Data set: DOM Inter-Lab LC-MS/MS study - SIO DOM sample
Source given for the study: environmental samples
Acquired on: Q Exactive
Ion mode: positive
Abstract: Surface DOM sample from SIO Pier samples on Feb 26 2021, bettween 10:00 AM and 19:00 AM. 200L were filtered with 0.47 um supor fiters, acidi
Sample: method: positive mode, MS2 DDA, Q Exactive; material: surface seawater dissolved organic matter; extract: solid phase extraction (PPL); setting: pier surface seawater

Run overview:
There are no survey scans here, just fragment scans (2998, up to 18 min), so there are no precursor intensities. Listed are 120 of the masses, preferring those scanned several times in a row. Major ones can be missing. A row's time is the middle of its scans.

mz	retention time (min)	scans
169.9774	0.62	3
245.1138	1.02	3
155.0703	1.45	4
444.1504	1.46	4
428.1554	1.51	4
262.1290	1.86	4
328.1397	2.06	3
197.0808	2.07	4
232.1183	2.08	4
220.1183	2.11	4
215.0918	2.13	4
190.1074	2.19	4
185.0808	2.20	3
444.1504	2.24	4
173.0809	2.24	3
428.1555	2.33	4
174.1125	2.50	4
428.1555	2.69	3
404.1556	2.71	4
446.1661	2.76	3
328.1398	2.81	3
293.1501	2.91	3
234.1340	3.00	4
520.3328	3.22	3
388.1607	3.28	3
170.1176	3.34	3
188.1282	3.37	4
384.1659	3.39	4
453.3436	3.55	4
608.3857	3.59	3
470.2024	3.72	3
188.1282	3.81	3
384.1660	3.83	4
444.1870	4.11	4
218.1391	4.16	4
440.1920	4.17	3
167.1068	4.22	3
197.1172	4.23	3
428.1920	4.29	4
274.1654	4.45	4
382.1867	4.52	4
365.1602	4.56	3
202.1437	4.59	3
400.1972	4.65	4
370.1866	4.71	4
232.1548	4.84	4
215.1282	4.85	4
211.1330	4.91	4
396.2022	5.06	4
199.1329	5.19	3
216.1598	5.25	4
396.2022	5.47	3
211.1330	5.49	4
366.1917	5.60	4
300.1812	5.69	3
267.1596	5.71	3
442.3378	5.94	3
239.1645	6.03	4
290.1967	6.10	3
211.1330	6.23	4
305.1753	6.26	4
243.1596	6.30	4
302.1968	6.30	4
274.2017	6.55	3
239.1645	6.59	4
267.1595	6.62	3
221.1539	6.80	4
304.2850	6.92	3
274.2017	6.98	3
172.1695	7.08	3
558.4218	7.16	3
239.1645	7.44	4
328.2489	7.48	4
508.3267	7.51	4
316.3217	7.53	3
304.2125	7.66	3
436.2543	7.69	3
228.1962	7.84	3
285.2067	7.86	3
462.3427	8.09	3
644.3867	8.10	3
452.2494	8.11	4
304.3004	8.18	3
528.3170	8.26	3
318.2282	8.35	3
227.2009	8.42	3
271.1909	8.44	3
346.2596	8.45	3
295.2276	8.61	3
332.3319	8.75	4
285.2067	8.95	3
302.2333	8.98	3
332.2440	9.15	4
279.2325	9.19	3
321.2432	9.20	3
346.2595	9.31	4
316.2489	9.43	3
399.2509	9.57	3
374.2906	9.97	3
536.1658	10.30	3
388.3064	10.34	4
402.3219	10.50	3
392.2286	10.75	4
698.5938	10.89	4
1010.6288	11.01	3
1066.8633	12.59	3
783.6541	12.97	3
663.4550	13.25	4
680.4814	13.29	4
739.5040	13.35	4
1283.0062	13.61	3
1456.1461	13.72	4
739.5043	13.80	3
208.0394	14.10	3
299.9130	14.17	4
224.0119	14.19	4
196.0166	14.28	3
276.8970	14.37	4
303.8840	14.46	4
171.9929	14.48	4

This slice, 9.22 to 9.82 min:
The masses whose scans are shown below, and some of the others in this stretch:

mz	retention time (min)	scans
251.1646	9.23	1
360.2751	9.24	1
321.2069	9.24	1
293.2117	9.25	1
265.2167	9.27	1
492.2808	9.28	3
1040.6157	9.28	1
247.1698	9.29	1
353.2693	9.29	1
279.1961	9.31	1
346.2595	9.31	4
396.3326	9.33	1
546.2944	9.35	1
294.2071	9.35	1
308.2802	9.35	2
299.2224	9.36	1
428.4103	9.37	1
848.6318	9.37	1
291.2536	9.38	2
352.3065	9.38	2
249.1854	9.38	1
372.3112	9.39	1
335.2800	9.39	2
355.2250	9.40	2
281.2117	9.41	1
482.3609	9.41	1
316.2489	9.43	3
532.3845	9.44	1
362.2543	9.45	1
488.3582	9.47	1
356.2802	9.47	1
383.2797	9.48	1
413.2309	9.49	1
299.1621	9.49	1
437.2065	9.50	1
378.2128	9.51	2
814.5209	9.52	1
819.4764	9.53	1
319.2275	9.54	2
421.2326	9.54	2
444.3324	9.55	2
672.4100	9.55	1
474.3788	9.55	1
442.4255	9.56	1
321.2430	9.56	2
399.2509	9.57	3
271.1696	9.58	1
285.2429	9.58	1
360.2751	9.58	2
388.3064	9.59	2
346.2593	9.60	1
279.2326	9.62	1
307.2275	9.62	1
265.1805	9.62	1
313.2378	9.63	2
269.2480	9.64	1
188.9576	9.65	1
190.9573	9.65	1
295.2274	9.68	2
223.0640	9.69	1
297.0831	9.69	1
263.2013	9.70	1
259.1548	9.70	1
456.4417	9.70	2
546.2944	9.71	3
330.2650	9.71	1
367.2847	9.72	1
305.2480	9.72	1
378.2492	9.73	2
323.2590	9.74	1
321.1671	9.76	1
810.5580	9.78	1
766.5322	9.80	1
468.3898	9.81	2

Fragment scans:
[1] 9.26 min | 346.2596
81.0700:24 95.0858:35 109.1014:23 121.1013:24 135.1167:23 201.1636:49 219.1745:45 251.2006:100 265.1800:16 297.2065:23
The ion is C18H36NO5+.
Assigned peaks:
  81.0700 = C6H9+
  95.0858 = C7H11+
  109.1014 = C8H13+
  135.1167 = C10H15+
  201.1636 = C15H21+
  219.1745 = C15H23O+
  251.2006 = C16H27O2+
  265.1800 = C16H25O3+
  297.2065 = C17H29O4+

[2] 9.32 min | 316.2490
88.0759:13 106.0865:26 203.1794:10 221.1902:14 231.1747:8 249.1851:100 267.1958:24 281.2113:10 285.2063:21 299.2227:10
The ion is C17H34NO4+.
Assigned peaks:
  203.1794 = C15H23+
  221.1902 = C15H25O+
  231.1747 = C16H23O+
  249.1851 = C16H25O2+
  267.1958 = C16H27O3+
  281.2113 = C17H29O3+
  285.2063 = C16H29O4+
  299.2227 = C17H31O4+

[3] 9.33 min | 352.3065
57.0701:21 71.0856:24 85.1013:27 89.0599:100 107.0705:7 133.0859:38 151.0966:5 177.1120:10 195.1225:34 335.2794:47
C18H42NO5+; most likely C18H38O5 as [M+NH4]+. No structure assigned.
Assigned peaks:
  57.0701 = C4H9+
  71.0856 = C5H11+
  85.1013 = C6H13+
  107.0705 = C4H11O3+
  151.0966 = C6H15O4+
  195.1225 = C8H19O5+
  335.2794 = C18H39O5+
Possible structures for C18H38O5 [M+NH4]+ (probability):
  2-[2-[2-(2-decoxyethoxy)ethoxy]ethoxy]ethanol, CCCCCCCCCCOCCOCCOCCOCCO, p=0.37
  2-[2-[2-[2-(8-methylnonoxy)ethoxy]ethoxy]ethoxy]ethanol, CC(C)CCCCCCCOCCOCCOCCOCCO, p=0.05
  other, p=0.58

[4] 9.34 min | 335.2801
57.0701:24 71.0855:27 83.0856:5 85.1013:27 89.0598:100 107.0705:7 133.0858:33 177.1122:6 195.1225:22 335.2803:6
Appears at about the same time as scan 3, and the two masses fit one molecule, C18H38O5, as [M+NH4]+ there and [M+H]+ here. The ion is then C18H39O5+.
Assigned peaks:
  57.0701 = C4H9+
  71.0855 = C5H11+
  83.0856 = C6H11+
  85.1013 = C6H13+
  107.0705 = C4H11O3+
  195.1225 = C8H19O5+
  335.2803 = C18H39O5+ precursor

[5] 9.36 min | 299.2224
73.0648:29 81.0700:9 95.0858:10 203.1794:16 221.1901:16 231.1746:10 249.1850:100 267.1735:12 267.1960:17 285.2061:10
Tentatively the lipid FA 16:2;O2 methyl ester (C17H30O4, [M+H]+).
Assigned peaks:
  73.0648 = C4H9O+
  81.0700 = C6H9+
  95.0858 = C7H11+
  203.1794 = C15H23+
  221.1901 = C15H25O+
  231.1746 = C16H23O+
  249.1850 = C16H25O2+
  267.1960 = C16H27O3+
  285.2061 = C16H29O4+

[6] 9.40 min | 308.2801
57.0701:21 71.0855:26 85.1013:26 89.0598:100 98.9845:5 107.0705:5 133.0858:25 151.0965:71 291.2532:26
C16H38NO4+; most likely C16H34O4 as [M+NH4]+. No structure assigned. Class: Organooxygen compounds.
Assigned peaks:
  57.0701 = C4H9+
  71.0855 = C5H11+
  85.1013 = C6H13+
  107.0705 = C4H11O3+
  151.0965 = C6H15O4+
  291.2532 = C16H35O4+
Possible structures for C16H34O4 [M+NH4]+ (probability):
  2-[2-(2-decoxyethoxy)ethoxy]ethanol, CCCCCCCCCCOCCOCCOCCO, p=0.49
  2-[2-[2-(8-methylnonoxy)ethoxy]ethoxy]ethanol, CC(C)CCCCCCCOCCOCCOCCO, p=0.14
  2-[2-[2-(3-methylnonoxy)ethoxy]ethoxy]ethanol, CCCCCCC(C)CCOCCOCCOCCO, p=0.06
  2-[2-[2-(7-methylnonoxy)ethoxy]ethoxy]ethanol, CCC(C)CCCCCCOCCOCCOCCO, p=0.04
  other, p=0.27

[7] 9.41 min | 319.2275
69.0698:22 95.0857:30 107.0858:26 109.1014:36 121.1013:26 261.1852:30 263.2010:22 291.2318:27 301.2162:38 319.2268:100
The ion is C20H31O3+.
Assigned peaks:
  69.0698 = C5H9+
  95.0857 = C7H11+
  107.0858 = C8H11+
  109.1014 = C8H13+
  261.1852 = C17H25O2+
  263.2010 = C17H27O2+
  291.2318 = C19H31O2+
  301.2162 = C20H29O2+
  319.2268 = C20H31O3+ precursor
Possible structures for C20H30O3 [M+H]+ (probability):
  Steviol, C=C1CC23CCC4C(C)(C(=O)O)CCCC4(C)C2CCC1(O)C3, p=0.44
  other, p=0.56

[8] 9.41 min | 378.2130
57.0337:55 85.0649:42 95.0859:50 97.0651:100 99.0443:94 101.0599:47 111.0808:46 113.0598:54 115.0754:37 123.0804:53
The ion is C17H32NO8+.
Assigned peaks:
  57.0337 = C3H5O+
  85.0649 = C5H9O+
  95.0859 = C7H11+
  97.0651 = C6H9O+
  99.0443 = C5H7O2+
  101.0599 = C5H9O2+
  111.0808 = C7H11O+
  113.0598 = C6H9O2+
  115.0754 = C6H11O2+
Possible structures for C17H28O8 [M+NH4]+ (probability):
  C(OCC(COCC1CO1)(COCC1CO1)COCC1CO1)C1CO1, p=0.23
  other, p=0.77

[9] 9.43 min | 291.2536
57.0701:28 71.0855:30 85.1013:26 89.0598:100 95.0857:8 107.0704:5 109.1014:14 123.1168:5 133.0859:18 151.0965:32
Elutes with scan 6, and the two masses fit one molecule, C16H34O4, as [M+NH4]+ there and [M+H]+ here. [M+H]+ of C16H34O4; a weak lead is 2-[2-(2-decoxyethoxy)ethoxy]ethanol, CCCCCCCCCCOCCOCCOCCO or something close to it.
Assigned peaks:
  57.0701 = C4H9+
  71.0855 = C5H11+
  85.1013 = C6H13+
  95.0857 = C7H11+
  107.0704 = C4H11O3+
  109.1014 = C8H13+
  123.1168 = C9H15+
  151.0965 = C6H15O4+

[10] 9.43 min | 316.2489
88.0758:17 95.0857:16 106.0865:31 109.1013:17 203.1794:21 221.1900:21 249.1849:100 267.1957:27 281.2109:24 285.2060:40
Comes out with scan 5, and together they fit one molecule, C17H30O4, as [M+H]+ there and [M+NH4]+ here. The ion is then C17H34NO4+.
Assigned peaks:
  95.0857 = C7H11+
  109.1013 = C8H13+
  203.1794 = C15H23+
  221.1900 = C15H25O+
  249.1849 = C16H25O2+
  267.1957 = C16H27O3+
  281.2109 = C17H29O3+
  285.2060 = C16H29O4+

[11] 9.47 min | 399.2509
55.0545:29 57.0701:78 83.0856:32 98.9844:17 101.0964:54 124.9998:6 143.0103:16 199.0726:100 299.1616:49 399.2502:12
The ion is C18H40O7P+.
Assigned peaks:
  55.0545 = C4H7+
  57.0701 = C4H9+
  83.0856 = C6H11+
  98.9844 = H4O4P+
  101.0964 = C6H13O+
  124.9998 = C2H6O4P+
  143.0103 = C2H8O5P+
  199.0726 = C6H16O5P+
  299.1616 = C12H28O6P+
  399.2502 = C18H40O7P+ precursor

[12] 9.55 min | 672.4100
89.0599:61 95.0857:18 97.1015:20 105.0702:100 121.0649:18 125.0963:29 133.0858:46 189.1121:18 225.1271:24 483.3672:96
By mass alone: 125.0963 C8H13O+, 121.0649 C8H9O+, 105.0702 C8H9+, 97.1015 C7H13+, 95.0857 C7H11+, 89.0599 C4H9O2+. Commonly read as 89.0599 (polyethylene glycol unit), though other structures fit. Tentative formulas, best first: C38H58NO9+, score 0.32; C31H63NO12P+, score 0.24.

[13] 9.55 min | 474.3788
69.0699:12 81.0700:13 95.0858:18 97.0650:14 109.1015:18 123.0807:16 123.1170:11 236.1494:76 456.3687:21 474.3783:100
lyso-DGTS or lyso-DGTA betaine lipid; LDGTS 16:0; C26H51NO6; [M+H]+.
Assigned peaks:
  69.0699 = C5H9+
  81.0700 = C6H9+
  95.0858 = C7H11+
  97.0650 = C6H9O+
  109.1015 = C8H13+
  123.1170 = C9H15+
  236.1494 = C10H22NO5+
  456.3687 = C26H50NO5+
  474.3783 = C26H52NO6+ precursor

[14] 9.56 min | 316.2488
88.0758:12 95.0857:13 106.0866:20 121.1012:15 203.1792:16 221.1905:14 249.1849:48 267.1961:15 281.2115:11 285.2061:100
Comes out with scan 5, and the two masses fit one molecule, C17H30O4, as [M+H]+ there and [M+NH4]+ here. That would make the ion C17H34NO4+.
Assigned peaks:
  95.0857 = C7H11+
  203.1792 = C15H23+
  221.1905 = C15H25O+
  249.1849 = C16H25O2+
  267.1961 = C16H27O3+
  281.2115 = C17H29O3+
  285.2061 = C16H29O4+

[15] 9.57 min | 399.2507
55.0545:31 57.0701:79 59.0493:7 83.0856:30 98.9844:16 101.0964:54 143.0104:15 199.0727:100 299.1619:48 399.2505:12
The ion is C18H40O7P+.
Assigned peaks:
  55.0545 = C4H7+
  57.0701 = C4H9+
  59.0493 = C3H7O+
  83.0856 = C6H11+
  98.9844 = H4O4P+
  101.0964 = C6H13O+
  143.0104 = C2H8O5P+
  199.0727 = C6H16O5P+
  299.1619 = C12H28O6P+
  399.2505 = C18H40O7P+ precursor

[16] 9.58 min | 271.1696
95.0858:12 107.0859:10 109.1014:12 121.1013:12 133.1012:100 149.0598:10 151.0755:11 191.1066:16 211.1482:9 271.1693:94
The ion is C18H23O2+.
Assigned peaks:
  95.0858 = C7H11+
  107.0859 = C8H11+
  109.1014 = C8H13+
  133.1012 = C10H13+
  149.0598 = C9H9O2+
  151.0755 = C9H11O2+
  191.1066 = C12H15O2+
  211.1482 = C16H19+
  271.1693 = C18H23O2+ precursor

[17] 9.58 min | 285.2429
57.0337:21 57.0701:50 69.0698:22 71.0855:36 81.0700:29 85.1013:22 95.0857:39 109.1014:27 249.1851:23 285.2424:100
The ion is C17H33O3+.
Assigned peaks:
  57.0337 = C3H5O+
  57.0701 = C4H9+
  69.0698 = C5H9+
  71.0855 = C5H11+
  81.0700 = C6H9+
  85.1013 = C6H13+
  95.0857 = C7H11+
  109.1014 = C8H13+
  285.2424 = C17H33O3+ precursor

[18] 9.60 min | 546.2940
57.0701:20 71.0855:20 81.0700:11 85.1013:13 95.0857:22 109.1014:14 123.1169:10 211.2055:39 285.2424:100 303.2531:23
Tentatively the lipid SQMG 14:0 (C23H44O11S, [M+NH4]+).
Assigned peaks:
  57.0701 = C4H9+
  71.0855 = C5H11+
  81.0700 = C6H9+
  85.1013 = C6H13+
  95.0857 = C7H11+
  109.1014 = C8H13+
  123.1169 = C9H15+
  211.2055 = C14H27O+
  285.2424 = C17H33O3+
  303.2531 = C17H35O4+

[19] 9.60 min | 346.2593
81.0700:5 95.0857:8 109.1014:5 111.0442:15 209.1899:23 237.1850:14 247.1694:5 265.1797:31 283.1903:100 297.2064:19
C18H36NO5+; most likely C18H32O5 as [M+NH4]+. No structure assigned.
Assigned peaks:
  81.0700 = C6H9+
  95.0857 = C7H11+
  109.1014 = C8H13+
  111.0442 = C6H7O2+
  209.1899 = C14H25O+
  237.1850 = C15H25O2+
  247.1694 = C16H23O2+
  265.1797 = C16H25O3+
  283.1903 = C16H27O4+
  297.2064 = C17H29O4+

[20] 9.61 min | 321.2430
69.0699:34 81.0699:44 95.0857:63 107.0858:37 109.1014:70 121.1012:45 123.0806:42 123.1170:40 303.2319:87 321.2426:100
The ion is C20H33O3+.
Assigned peaks:
  69.0699 = C5H9+
  81.0699 = C6H9+
  95.0857 = C7H11+
  107.0858 = C8H11+
  109.1014 = C8H13+
  123.1170 = C9H15+
  303.2319 = C20H31O2+
  321.2426 = C20H33O3+ precursor

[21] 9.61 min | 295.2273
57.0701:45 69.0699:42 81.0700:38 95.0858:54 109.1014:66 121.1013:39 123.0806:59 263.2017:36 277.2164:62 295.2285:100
The ion is C18H31O3+.
Assigned peaks:
  57.0701 = C4H9+
  69.0699 = C5H9+
  81.0700 = C6H9+
  95.0858 = C7H11+
  109.1014 = C8H13+
  263.2017 = C17H27O2+
  277.2164 = C18H29O2+
  295.2285 = C18H31O3+ precursor

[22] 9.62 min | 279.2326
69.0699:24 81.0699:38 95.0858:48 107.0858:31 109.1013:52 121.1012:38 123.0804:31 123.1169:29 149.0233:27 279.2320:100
The ion is C18H31O2+.
Assigned peaks:
  69.0699 = C5H9+
  81.0699 = C6H9+
  95.0858 = C7H11+
  107.0858 = C8H11+
  109.1013 = C8H13+
  123.1169 = C9H15+
  279.2320 = C18H31O2+ precursor

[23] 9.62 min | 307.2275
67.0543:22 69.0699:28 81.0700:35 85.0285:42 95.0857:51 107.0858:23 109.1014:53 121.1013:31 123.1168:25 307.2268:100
The ion is C19H31O3+.
Assigned peaks:
  67.0543 = C5H7+
  69.0699 = C5H9+
  81.0700 = C6H9+
  85.0285 = C4H5O2+
  95.0857 = C7H11+
  107.0858 = C8H11+
  109.1014 = C8H13+
  123.1168 = C9H15+
  307.2268 = C19H31O3+ precursor

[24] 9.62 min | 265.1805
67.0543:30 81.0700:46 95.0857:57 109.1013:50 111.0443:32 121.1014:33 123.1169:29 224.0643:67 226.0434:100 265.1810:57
Tentative composition C16H25O3+.
Assigned peaks:
  67.0543 = C5H7+
  81.0700 = C6H9+
  95.0857 = C7H11+
  109.1013 = C8H13+
  111.0443 = C6H7O2+
  123.1169 = C9H15+
  265.1810 = C16H25O3+ precursor

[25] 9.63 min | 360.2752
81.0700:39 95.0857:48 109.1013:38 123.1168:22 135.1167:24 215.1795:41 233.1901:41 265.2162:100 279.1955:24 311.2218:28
The ion is C19H38NO5+.
Assigned peaks:
  81.0700 = C6H9+
  95.0857 = C7H11+
  109.1013 = C8H13+
  123.1168 = C9H15+
  135.1167 = C10H15+
  215.1795 = C16H23+
  233.1901 = C16H25O+
  265.2162 = C17H29O2+
  279.1955 = C17H27O3+
  311.2218 = C18H31O4+

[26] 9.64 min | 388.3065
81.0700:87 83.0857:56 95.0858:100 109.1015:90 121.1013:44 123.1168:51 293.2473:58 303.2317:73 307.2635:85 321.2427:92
C21H42NO5+; most likely C21H38O5 as [M+NH4]+. No structure assigned.
Assigned peaks:
  81.0700 = C6H9+
  83.0857 = C6H11+
  95.0858 = C7H11+
  109.1015 = C8H13+
  123.1168 = C9H15+
  293.2473 = C19H33O2+
  303.2317 = C20H31O2+
  307.2635 = C20H35O2+
  321.2427 = C20H33O3+

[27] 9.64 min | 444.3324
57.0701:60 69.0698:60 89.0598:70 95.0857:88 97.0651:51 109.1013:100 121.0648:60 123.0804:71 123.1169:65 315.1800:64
The ion is C24H46NO6+.
Assigned peaks:
  57.0701 = C4H9+
  69.0698 = C5H9+
  95.0857 = C7H11+
  97.0651 = C6H9O+
  109.1013 = C8H13+
  121.0648 = C8H9O+
  123.1169 = C9H15+
  315.1800 = C16H27O6+

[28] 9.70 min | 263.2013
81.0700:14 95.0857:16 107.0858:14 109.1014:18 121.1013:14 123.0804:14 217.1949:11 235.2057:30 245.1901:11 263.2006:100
The ion is C17H27O2+.
Assigned peaks:
  81.0700 = C6H9+
  95.0857 = C7H11+
  107.0858 = C8H11+
  109.1014 = C8H13+
  217.1949 = C16H25+
  235.2057 = C16H27O+
  245.1901 = C17H25O+
  263.2006 = C17H27O2+ precursor

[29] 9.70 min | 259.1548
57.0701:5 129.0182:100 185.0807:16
C13H23O5+; most likely C13H22O5 as [M+H]+. No structure assigned. Class: Keto acids and derivatives.
Assigned peaks:
  57.0701 = C4H9+
  129.0182 = C5H5O4+
  185.0807 = C9H13O4+
Possible structures for C13H22O5 [M+H]+ (probability):
  bis(2-methylpropyl) 3-oxopentanedioate, CC(C)COC(=O)CC(=O)CC(=O)OCC(C)C, p=0.13
  dibutyl 3-oxopentanedioate, CCCCOC(=O)CC(=O)CC(=O)OCCCC, p=0.08
  dibutyl 2-acetylpropanedioate, CCCCOC(=O)C(C(C)=O)C(=O)OCCCC, p=0.06
  bis(2-methylpropyl) 2-acetylpropanedioate, CC(=O)C(C(=O)OCC(C)C)C(=O)OCC(C)C, p=0.05
  other, p=0.68

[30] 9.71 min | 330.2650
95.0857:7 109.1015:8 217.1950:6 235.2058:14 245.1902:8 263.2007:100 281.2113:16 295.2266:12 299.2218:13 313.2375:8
The ion is C18H36NO4+.
Assigned peaks:
  95.0857 = C7H11+
  109.1015 = C8H13+
  217.1950 = C16H25+
  235.2058 = C16H27O+
  245.1902 = C17H25O+
  263.2007 = C17H27O2+
  281.2113 = C17H29O3+
  295.2266 = C18H31O3+
  299.2218 = C17H31O4+
  313.2375 = C18H33O4+

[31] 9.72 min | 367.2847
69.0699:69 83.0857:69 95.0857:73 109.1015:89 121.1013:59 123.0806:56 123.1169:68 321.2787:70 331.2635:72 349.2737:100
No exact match. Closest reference: 8-hydroxy-8-(3-octyloxiran-2-yl)octanoic acid, CCCCCCCCC1OC1C(O)CCCCCCC(=O)O ([M+H-H2O]+ 297.2424), shifted by +70.0419 (+C4H6O). That gives C22H39O4+. Treat the relationship as a lead only.
Assigned peaks:
  69.0699 = C5H9+
  83.0857 = C6H11+
  95.0857 = C7H11+
  109.1015 = C8H13+
  123.1169 = C9H15+
  321.2787 = C21H37O2+
  331.2635 = C22H35O2+
  349.2737 = C22H37O3+

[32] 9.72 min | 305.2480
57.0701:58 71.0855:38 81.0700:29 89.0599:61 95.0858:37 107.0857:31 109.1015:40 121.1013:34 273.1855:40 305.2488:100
The ion is C20H33O2+.
Assigned peaks:
  57.0701 = C4H9+
  71.0855 = C5H11+
  81.0700 = C6H9+
  95.0858 = C7H11+
  107.0857 = C8H11+
  109.1015 = C8H13+
  305.2488 = C20H33O2+ precursor

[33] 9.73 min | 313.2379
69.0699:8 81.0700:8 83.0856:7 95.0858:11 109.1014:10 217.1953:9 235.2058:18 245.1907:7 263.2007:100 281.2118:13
C18H33O4+; most likely C18H32O4 as [M+H]+. No structure assigned.
Assigned peaks:
  69.0699 = C5H9+
  81.0700 = C6H9+
  83.0856 = C6H11+
  95.0858 = C7H11+
  109.1014 = C8H13+
  217.1953 = C16H25+
  235.2058 = C16H27O+
  245.1907 = C17H25O+
  263.2007 = C17H27O2+
  281.2118 = C17H29O3+

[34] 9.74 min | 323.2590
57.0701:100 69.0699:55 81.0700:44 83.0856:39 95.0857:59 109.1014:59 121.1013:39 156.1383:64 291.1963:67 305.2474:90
The ion is C20H35O3+.
Assigned peaks:
  57.0701 = C4H9+
  69.0699 = C5H9+
  81.0700 = C6H9+
  83.0856 = C6H11+
  95.0857 = C7H11+
  109.1014 = C8H13+
  305.2474 = C20H33O2+

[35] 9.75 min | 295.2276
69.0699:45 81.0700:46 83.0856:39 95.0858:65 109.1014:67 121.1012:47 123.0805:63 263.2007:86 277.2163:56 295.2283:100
Elutes with scan 33, and the two masses fit one molecule, C18H32O4, as [M+H]+ there and [M+H-H2O]+ here. That would make the ion C18H31O3+.
Assigned peaks:
  69.0699 = C5H9+
  81.0700 = C6H9+
  83.0856 = C6H11+
  95.0858 = C7H11+
  109.1014 = C8H13+
  263.2007 = C17H27O2+
  277.2163 = C18H29O2+
  295.2283 = C18H31O3+ precursor

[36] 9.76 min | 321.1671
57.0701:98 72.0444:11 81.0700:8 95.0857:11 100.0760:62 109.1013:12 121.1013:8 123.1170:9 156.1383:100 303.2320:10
Tentative composition C16H26NaO5+. This spectrum alone may not be enough to confirm it. Some main peaks are unassigned, so the spectrum may be mixed.

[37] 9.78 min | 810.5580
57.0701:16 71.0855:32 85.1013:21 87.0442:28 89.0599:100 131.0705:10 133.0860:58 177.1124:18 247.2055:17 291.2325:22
[M+NH4]+ of C41H76O14; a weak lead is CCCCCCCCCc1ccc(OCCOCCOCCOCCOCCOCCOCCOCCOCCOCCOCCOCCOCCO)cc1 or something close to it.
Assigned peaks:
  57.0701 = C4H9+
  71.0855 = C5H11+
  85.1013 = C6H13+
  87.0442 = C4H7O2+
  89.0599 = C4H9O2+
  131.0705 = C6H11O3+
  133.0860 = C6H13O3+
  177.1124 = C8H17O4+
  247.2055 = C17H27O+
  291.2325 = C19H31O2+
Possible structures for C41H76O14 [M+NH4]+ (probability):
  CCCCCCCCCc1ccc(OCCOCCOCCOCCOCCOCCOCCOCCOCCOCCOCCOCCOCCO)cc1, p=0.23
  CCCCCCC(C)(C)c1ccc(OCCOCCOCCOCCOCCOCCOCCOCCOCCOCCOCCOCCOCCO)cc1, p=0.05
  CCC(C)CCC(CC)c1ccc(OCCOCCOCCOCCOCCOCCOCCOCCOCCOCCOCCOCCOCCO)cc1, p=0.05
  CCCCCC(C)(CC)c1ccc(OCCOCCOCCOCCOCCOCCOCCOCCOCCOCCOCCOCCOCCO)cc1, p=0.03
  other, p=0.64

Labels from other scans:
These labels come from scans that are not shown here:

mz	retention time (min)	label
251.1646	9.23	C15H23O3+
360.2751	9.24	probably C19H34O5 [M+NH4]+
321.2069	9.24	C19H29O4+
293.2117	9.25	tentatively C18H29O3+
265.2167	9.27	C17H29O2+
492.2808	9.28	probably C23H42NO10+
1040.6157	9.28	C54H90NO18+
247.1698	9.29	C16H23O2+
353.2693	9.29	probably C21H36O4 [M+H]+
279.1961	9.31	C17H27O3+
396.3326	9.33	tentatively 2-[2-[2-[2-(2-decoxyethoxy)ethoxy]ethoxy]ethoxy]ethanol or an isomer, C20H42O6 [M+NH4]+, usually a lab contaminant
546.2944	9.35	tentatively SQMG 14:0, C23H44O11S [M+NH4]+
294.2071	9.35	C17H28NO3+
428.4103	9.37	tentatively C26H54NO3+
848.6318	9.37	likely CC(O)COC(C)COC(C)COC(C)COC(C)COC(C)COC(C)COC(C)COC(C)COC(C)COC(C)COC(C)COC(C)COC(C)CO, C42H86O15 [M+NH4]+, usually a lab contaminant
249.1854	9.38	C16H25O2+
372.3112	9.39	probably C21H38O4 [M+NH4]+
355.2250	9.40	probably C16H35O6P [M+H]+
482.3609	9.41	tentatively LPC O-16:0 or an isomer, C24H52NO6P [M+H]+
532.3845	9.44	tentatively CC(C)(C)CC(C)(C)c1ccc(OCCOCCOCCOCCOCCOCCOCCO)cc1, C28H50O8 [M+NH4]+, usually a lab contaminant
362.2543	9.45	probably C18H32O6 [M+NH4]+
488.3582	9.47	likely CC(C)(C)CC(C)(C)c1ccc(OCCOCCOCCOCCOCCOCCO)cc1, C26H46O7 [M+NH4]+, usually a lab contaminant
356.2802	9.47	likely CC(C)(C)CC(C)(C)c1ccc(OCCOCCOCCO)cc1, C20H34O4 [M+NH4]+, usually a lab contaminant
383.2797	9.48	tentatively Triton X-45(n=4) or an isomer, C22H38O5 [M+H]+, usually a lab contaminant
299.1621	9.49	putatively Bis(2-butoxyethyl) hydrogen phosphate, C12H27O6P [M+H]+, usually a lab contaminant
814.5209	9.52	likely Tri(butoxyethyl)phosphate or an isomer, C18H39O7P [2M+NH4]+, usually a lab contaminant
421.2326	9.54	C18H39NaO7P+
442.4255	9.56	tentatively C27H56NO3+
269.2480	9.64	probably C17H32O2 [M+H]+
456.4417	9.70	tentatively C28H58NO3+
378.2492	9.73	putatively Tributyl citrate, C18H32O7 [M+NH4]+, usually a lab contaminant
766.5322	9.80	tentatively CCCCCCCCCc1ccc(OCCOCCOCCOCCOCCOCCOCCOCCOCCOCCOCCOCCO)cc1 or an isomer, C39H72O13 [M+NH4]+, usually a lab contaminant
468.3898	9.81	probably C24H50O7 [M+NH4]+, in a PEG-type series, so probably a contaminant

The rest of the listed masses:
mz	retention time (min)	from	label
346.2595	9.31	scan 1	C18H36NO5+
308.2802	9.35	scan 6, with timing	probably [M+NH4]+ of the molecule that gives 291.2536 (tentatively 2-[2-(2-decoxyethoxy)ethoxy]ethanol or an isomer), usually a lab contaminant
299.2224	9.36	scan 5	tentatively FA 16:2;O2 methyl ester, C17H30O4 [M+H]+
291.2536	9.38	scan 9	tentatively 2-[2-(2-decoxyethoxy)ethoxy]ethanol or an isomer, C16H34O4 [M+H]+, usually a lab contaminant
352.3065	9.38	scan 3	probably C18H38O5 [M+NH4]+
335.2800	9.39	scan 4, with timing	probably [M+H]+ of the molecule that gives 352.3065 (C18H38O5)
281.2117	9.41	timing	probably [M+H-H2O]+ of the molecule that gives 299.2224 (tentatively FA 16:2;O2 methyl ester)
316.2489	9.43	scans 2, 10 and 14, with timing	probably [M+NH4]+ of the molecule that gives 299.2224 (tentatively FA 16:2;O2 methyl ester)
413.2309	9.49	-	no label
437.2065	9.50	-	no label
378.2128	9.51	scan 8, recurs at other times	C17H32NO8+ (perhaps background, or a peak's tail)
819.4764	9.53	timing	probably [2M+Na]+ of the molecule that gives 814.5209 (likely Tri(butoxyethyl)phosphate or an isomer), usually a lab contaminant
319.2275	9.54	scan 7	C20H31O3+
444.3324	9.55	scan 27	C24H46NO6+
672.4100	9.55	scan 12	no label
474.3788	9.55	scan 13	LDGTS 16:0, C26H51NO6 [M+H]+
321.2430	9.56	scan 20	C20H33O3+
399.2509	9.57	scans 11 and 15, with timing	probably [M+H]+ of the molecule that gives 814.5209 (likely Tri(butoxyethyl)phosphate or an isomer), usually a lab contaminant
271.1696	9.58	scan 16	C18H23O2+
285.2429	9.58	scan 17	C17H33O3+
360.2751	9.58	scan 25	C19H38NO5+
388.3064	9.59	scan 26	probably C21H38O5 [M+NH4]+
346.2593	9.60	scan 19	probably C18H32O5 [M+NH4]+
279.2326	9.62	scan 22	C18H31O2+
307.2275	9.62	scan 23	C19H31O3+
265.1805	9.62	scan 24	tentatively C16H25O3+
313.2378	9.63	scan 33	probably C18H32O4 [M+H]+
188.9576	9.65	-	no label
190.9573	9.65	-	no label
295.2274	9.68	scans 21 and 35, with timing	probably [M+H-H2O]+ of the molecule that gives 313.2378 (C18H32O4)
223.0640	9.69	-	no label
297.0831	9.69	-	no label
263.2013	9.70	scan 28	C17H27O2+
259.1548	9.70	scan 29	probably C13H22O5 [M+H]+
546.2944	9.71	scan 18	tentatively SQMG 14:0, C23H44O11S [M+NH4]+
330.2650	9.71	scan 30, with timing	probably [M+NH4]+ of the molecule that gives 313.2378 (C18H32O4)
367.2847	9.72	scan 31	C22H39O4+
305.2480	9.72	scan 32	C20H33O2+
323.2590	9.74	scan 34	C20H35O3+
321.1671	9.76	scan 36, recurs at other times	tentatively C16H26NaO5+ (the spectrum may be mixed) (perhaps background, or a peak's tail)
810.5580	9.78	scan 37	tentatively CCCCCCCCCc1ccc(OCCOCCOCCOCCOCCOCCOCCOCCOCCOCCOCCOCCOCCO)cc1 or an isomer, C41H76O14 [M+NH4]+, usually a lab contaminant

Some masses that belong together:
- At 9.36 min, 3 masses probably come from one molecule, tentatively FA 16:2;O2 methyl ester (C17H30O4): 299.2224 [M+H]+, 316.2489 [M+NH4]+ and 281.2117 [M+H-H2O]+.
- At 9.38 min, 2 masses probably come from one molecule, tentatively 2-[2-(2-decoxyethoxy)ethoxy]ethanol or an isomer (C16H34O4), usually a lab contaminant: 291.2536 [M+H]+ and 308.2802 [M+NH4]+.
- At 9.38 min, 2 masses probably come from one molecule, C18H38O5: 352.3065 [M+NH4]+ and 335.2800 [M+H]+.
- At 9.52 min, 3 masses probably come from one molecule, likely Tri(butoxyethyl)phosphate or an isomer (C18H39O7P), usually a lab contaminant: 814.5209 [2M+NH4]+, 399.2509 [M+H]+ and 819.4764 [2M+Na]+.
- At 9.63 min, 3 masses probably come from one molecule, C18H32O4: 313.2378 [M+H]+, 330.2650 [M+NH4]+ and 295.2274 [M+H-H2O]+.